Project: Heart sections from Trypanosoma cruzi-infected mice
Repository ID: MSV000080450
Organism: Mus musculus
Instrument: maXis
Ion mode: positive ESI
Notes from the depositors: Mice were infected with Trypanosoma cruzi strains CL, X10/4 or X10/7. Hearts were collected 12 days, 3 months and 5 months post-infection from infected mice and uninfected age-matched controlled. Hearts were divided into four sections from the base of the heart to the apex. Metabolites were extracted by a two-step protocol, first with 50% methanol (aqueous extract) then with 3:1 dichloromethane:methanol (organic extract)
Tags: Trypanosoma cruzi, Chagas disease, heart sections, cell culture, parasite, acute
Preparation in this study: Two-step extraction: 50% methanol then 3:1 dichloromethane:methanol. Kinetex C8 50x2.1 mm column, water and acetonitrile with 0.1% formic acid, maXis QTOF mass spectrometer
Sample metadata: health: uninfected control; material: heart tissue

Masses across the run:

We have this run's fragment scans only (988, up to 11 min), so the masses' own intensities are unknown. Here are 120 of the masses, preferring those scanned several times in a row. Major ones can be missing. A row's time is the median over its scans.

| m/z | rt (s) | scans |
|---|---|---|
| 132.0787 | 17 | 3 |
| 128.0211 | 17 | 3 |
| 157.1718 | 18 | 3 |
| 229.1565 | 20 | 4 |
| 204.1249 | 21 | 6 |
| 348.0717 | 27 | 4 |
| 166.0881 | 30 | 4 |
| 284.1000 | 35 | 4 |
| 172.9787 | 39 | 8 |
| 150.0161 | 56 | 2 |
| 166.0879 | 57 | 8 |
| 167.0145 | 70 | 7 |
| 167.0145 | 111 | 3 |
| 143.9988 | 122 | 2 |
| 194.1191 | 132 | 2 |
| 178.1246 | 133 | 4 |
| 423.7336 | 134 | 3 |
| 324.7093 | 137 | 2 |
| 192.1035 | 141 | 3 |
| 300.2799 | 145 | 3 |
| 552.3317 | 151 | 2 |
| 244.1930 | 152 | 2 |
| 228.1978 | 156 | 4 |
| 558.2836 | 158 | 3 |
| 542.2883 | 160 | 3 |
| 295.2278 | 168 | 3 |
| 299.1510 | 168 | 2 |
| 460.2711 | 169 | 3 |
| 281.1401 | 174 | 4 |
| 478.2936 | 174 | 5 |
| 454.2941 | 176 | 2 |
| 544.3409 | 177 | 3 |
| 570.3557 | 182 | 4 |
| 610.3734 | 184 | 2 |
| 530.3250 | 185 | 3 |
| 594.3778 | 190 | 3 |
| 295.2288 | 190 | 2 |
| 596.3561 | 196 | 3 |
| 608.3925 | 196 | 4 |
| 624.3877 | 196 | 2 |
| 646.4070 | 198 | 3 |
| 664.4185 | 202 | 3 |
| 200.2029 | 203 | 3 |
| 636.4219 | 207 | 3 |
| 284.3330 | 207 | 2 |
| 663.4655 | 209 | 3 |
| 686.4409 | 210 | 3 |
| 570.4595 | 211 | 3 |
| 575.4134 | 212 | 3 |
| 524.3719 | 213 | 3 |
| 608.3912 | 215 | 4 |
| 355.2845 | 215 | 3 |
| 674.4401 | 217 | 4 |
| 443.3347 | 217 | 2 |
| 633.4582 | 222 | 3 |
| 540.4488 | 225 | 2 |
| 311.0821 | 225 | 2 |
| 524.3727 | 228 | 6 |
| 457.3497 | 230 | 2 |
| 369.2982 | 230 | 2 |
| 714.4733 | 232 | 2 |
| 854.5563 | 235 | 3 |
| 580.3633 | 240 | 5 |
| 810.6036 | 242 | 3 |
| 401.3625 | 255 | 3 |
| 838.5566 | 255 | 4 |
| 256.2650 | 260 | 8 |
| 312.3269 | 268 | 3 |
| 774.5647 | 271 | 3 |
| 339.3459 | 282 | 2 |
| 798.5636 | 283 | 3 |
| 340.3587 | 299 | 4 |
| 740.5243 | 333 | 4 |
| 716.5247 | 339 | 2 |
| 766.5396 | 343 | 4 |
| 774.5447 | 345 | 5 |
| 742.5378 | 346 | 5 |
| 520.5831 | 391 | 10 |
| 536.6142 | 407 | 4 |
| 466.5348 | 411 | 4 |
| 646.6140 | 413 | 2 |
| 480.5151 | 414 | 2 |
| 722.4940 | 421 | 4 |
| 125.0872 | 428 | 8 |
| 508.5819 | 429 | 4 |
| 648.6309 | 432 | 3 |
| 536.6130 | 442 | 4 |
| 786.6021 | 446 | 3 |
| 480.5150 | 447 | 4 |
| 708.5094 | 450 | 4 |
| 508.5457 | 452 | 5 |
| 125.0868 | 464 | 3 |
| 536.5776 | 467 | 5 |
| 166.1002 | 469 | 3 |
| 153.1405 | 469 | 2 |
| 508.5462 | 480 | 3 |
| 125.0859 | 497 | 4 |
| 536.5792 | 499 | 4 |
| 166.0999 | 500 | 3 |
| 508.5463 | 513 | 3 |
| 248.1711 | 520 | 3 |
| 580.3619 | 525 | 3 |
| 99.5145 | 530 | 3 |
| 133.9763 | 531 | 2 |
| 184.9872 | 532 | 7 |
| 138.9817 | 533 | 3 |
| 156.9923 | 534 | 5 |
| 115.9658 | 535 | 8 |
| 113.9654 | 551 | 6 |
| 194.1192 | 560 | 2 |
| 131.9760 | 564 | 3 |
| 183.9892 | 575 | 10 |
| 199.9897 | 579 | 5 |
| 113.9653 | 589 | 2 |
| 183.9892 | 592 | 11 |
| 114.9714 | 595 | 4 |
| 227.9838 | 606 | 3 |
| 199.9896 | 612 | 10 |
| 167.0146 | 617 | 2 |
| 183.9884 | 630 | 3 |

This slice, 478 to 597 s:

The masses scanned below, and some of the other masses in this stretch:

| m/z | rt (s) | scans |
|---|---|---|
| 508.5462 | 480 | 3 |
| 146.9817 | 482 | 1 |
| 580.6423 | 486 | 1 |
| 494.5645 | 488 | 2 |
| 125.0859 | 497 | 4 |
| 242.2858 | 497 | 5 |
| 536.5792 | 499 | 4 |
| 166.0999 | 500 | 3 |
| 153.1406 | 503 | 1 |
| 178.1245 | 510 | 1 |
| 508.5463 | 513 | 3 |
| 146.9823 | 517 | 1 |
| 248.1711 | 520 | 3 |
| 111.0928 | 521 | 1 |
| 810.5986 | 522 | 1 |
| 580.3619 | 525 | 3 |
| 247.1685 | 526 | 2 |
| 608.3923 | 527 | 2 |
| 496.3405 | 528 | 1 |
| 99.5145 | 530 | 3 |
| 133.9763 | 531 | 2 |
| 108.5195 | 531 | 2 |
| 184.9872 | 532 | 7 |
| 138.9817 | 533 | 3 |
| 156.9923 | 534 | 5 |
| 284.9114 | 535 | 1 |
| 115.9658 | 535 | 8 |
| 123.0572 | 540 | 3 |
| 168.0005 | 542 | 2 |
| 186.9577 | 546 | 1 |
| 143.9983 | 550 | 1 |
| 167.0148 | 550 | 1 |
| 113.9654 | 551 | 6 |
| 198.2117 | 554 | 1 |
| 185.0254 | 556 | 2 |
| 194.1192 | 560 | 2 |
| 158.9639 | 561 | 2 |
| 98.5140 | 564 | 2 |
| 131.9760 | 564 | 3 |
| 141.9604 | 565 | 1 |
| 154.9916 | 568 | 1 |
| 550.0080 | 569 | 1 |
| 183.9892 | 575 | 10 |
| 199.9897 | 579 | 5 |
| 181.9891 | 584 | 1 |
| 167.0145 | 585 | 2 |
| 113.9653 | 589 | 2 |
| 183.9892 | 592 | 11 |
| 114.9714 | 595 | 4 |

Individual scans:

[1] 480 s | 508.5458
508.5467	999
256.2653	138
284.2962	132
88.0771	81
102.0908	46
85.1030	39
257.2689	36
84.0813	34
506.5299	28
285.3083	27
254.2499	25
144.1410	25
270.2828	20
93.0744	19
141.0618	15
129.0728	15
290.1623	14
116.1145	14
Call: Ion formula probably C34H70NO+. Confidence 0.63.
Annotated peaks:
  84.0813 C5H10N+
  88.0771 C4H10NO+
  102.0908 C5H12NO+
  254.2499 C16H32NO+
  256.2653 C16H34NO+
  284.2962 C18H38NO+
  508.5467 precursor
Possible structures for C34H69NO [M+H]+ (probability):
  N-octadecylhexadecanamide, CCCCCCCCCCCCCCCCCCNC(=O)CCCCCCCCCCCCCCC: 22%
  N-hexadecyloctadecanamide, CCCCCCCCCCCCCCCCCC(=O)NCCCCCCCCCCCCCCCC: 13%
  other: 65%

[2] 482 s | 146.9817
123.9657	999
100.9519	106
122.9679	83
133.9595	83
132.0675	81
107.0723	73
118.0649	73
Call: Reads as inorganic or metal-containing ion. Confidence 0.80.

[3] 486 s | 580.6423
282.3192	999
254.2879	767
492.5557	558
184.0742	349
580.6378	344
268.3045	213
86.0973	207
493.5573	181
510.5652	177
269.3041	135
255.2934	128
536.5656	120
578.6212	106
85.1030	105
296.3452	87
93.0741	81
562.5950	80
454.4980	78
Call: By mass alone: 86.0973 C5H12N+.

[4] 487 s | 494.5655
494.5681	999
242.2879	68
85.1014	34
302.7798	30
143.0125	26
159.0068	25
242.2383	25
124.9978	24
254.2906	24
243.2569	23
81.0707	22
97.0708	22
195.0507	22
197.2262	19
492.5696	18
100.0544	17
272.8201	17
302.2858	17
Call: Ion formula probably C34H72N+.

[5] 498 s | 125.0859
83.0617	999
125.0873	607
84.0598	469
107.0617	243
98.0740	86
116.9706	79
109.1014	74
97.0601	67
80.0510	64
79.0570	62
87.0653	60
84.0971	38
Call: By mass alone: 80.0510 C5H6N+.

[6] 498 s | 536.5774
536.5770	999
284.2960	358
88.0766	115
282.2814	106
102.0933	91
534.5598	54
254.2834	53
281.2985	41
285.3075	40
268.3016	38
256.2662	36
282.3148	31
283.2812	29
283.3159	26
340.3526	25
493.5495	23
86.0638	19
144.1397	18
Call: C36H74NO+; most likely C36H73NO as [M+H]+. No structure assigned. Confidence 0.74. Class: Fatty Acyls.
Annotated peaks:
  88.0766 C4H10NO+
  144.1397 C8H18NO+
  254.2834 C17H36N+
  256.2662 C16H34NO+
  268.3016 C18H38N+
  282.2814 C18H36NO+
  282.3148 C19H40N+
  284.2960 C18H38NO+
  536.5770 precursor
Possible structures for C36H73NO [M+H]+ (probability):
  N-octadecyloctadecanamide, CCCCCCCCCCCCCCCCCCNC(=O)CCCCCCCCCCCCCCCCC: 39%
  16-methyl-N-(16-methylheptadecyl)heptadecanamide, CC(C)CCCCCCCCCCCCCCCNC(=O)CCCCCCCCCCCCCCC(C)C: 4%
  other: 57%

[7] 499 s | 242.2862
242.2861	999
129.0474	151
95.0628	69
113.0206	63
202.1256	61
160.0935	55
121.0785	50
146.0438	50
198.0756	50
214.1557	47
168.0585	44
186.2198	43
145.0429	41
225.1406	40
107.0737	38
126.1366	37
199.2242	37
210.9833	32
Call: Ion formula probably C16H36N+. This scan alone may not settle the call.

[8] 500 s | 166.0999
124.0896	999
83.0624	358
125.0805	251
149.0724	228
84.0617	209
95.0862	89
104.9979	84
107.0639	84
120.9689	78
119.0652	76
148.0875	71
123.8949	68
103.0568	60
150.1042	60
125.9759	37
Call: Mass differences fit NH3 to 149.0724, C2H2O to 124.0896. By mass alone: 95.0862 C7H11+.

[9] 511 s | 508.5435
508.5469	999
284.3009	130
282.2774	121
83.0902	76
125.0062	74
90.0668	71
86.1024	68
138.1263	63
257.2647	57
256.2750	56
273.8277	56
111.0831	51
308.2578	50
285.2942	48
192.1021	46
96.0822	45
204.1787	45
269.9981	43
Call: Ion formula probably C34H70NO+. This scan alone may not settle the call.

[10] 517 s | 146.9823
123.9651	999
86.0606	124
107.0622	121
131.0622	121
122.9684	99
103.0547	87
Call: Reads as inorganic or metal-containing ion. This scan alone may not settle the call. Confidence 0.66.

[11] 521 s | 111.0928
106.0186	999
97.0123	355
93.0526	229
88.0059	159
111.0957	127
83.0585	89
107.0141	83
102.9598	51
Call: Ion formula probably C6H11N2+. Much of the strong signal is not assigned to this ion.

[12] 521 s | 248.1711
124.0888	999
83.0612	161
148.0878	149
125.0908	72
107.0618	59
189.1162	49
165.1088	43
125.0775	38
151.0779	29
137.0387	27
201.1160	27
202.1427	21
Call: Ion formula probably C12H19N6+. What was isolated is the M+1 isotope of that ion.

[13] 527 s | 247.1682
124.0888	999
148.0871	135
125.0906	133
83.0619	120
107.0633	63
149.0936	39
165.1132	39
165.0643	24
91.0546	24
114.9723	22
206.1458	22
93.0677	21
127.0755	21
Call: The ion is C12H19N6+. This scan alone may not settle the call. Much of the strong signal is not assigned to this ion.

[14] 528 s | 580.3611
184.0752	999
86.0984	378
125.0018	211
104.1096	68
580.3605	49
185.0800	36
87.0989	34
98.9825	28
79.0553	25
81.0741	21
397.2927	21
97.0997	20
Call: C28H55NO9P+; most likely C28H54NO9P as [M+H]+. No structure assigned. Confidence 0.91. Class: Glycerophospholipids.

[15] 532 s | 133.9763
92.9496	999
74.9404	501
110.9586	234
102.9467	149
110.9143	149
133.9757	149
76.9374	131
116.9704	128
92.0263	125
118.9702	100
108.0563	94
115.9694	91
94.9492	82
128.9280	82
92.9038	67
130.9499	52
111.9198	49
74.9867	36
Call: Reads as inorganic or metal-containing ion. Confidence 0.80.

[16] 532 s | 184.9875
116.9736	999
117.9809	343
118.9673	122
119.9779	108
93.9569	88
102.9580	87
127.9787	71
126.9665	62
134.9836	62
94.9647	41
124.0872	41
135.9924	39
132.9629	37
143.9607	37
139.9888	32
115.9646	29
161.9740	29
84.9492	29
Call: Reads as inorganic or metal-containing ion. Confidence 0.80.

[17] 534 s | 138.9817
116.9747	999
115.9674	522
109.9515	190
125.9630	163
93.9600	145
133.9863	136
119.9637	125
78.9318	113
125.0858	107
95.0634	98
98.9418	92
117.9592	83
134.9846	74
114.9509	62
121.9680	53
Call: Reads as inorganic or metal-containing ion. Confidence 0.80.

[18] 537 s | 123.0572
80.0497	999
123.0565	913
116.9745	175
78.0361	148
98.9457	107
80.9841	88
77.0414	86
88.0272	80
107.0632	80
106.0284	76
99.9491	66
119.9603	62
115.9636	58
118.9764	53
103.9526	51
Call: Mass differences fit CH3NO to 78.0361. By mass alone: 80.0497 C5H6N+.

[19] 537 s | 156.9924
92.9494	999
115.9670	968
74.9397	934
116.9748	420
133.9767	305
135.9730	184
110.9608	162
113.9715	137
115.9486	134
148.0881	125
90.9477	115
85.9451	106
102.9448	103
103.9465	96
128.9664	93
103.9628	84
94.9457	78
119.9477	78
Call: Reads as inorganic or metal-containing ion. Confidence 0.80.

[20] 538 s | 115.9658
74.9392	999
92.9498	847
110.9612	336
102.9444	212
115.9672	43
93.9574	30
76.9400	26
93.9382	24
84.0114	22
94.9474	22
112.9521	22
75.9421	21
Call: Reads as inorganic or metal-containing ion. Confidence 0.80.

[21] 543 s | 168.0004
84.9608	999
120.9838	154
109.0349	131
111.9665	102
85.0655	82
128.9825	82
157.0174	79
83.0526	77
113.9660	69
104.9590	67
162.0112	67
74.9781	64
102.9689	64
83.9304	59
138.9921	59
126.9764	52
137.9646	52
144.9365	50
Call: Reads as inorganic or metal-containing ion. This scan alone may not settle the call. Confidence 0.78.

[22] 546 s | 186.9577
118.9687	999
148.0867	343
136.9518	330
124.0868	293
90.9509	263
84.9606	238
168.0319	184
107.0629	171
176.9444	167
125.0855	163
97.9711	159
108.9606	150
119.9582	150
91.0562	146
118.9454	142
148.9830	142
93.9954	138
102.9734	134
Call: Ion formula probably C4H5Cl2O4+. This scan alone may not settle the call. Much of the strong signal is not assigned to this ion.

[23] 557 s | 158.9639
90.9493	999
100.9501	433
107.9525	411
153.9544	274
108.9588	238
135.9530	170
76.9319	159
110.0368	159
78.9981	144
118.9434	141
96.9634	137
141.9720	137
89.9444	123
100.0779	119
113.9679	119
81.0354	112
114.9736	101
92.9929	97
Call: Reads as salt cluster ion. This scan alone may not settle the call. Confidence 0.77.

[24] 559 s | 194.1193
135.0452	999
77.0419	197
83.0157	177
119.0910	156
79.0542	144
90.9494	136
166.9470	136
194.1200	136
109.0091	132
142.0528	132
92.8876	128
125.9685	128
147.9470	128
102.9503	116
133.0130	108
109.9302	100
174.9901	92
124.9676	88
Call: Ion formula probably C11H16NO2+. This scan alone may not settle the call. Much of the strong signal is not assigned to this ion.

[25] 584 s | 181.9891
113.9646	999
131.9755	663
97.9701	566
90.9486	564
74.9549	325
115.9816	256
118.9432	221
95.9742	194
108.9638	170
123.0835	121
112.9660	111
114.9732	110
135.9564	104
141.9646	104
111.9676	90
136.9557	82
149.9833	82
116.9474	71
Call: Reads as inorganic or metal-containing ion. Confidence 0.80.

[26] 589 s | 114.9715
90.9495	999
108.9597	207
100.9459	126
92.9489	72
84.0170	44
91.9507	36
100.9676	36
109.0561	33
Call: Reads as inorganic or metal-containing ion. Confidence 0.80.

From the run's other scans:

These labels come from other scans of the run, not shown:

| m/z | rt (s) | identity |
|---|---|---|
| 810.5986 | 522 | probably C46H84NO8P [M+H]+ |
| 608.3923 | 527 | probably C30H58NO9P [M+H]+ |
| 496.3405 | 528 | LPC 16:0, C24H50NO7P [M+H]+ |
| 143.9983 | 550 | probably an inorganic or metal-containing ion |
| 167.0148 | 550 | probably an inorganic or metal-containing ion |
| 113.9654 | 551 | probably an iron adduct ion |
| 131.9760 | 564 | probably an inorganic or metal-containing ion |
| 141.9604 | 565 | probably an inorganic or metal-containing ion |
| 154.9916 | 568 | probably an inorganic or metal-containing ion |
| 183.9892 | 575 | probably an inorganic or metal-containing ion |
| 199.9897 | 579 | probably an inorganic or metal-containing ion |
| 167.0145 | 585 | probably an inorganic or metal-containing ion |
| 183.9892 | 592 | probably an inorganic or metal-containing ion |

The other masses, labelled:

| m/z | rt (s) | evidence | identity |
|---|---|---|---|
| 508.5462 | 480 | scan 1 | tentatively C34H70NO+ |
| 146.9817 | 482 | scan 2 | probably an inorganic or metal-containing ion |
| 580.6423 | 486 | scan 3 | unknown |
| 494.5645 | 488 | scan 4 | tentatively C34H72N+ |
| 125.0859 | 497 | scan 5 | unknown |
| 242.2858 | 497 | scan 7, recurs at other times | tentatively C16H36N+ (perhaps background, or a peak's tail) |
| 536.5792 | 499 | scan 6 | probably C36H73NO [M+H]+ |
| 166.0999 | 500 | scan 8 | unknown |
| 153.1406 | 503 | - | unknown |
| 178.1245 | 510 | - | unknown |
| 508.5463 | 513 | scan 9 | tentatively C34H70NO+ |
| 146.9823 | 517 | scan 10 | probably an inorganic or metal-containing ion |
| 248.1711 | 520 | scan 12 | perhaps an isotope peak of C12H19N6+ |
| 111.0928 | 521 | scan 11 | tentatively C6H11N2+ (the spectrum may be mixed) |
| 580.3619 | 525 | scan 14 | probably C28H54NO9P [M+H]+ |
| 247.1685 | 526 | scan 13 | probably C12H19N6+ (the spectrum may be mixed) |
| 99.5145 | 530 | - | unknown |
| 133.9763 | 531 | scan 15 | probably an inorganic or metal-containing ion |
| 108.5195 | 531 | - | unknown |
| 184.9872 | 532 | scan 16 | probably an inorganic or metal-containing ion |
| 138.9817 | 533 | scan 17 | probably an inorganic or metal-containing ion |
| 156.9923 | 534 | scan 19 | probably an inorganic or metal-containing ion |
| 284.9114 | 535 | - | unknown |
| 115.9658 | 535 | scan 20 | probably an inorganic or metal-containing ion |
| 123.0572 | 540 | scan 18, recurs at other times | unknown (perhaps background, or a peak's tail) |
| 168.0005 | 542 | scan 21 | probably an inorganic or metal-containing ion |
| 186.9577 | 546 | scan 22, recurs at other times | tentatively C4H5Cl2O4+ (the spectrum may be mixed) (perhaps background, or a peak's tail) |
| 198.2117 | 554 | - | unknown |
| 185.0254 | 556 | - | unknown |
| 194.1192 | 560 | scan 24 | tentatively C11H16NO2+ (the spectrum may be mixed) |
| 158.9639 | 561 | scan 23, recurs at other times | probably a salt cluster ion (perhaps background, or a peak's tail) |
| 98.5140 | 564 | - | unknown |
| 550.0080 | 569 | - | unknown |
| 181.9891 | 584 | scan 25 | probably an inorganic or metal-containing ion |
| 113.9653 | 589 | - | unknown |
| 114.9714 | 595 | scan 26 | probably an inorganic or metal-containing ion |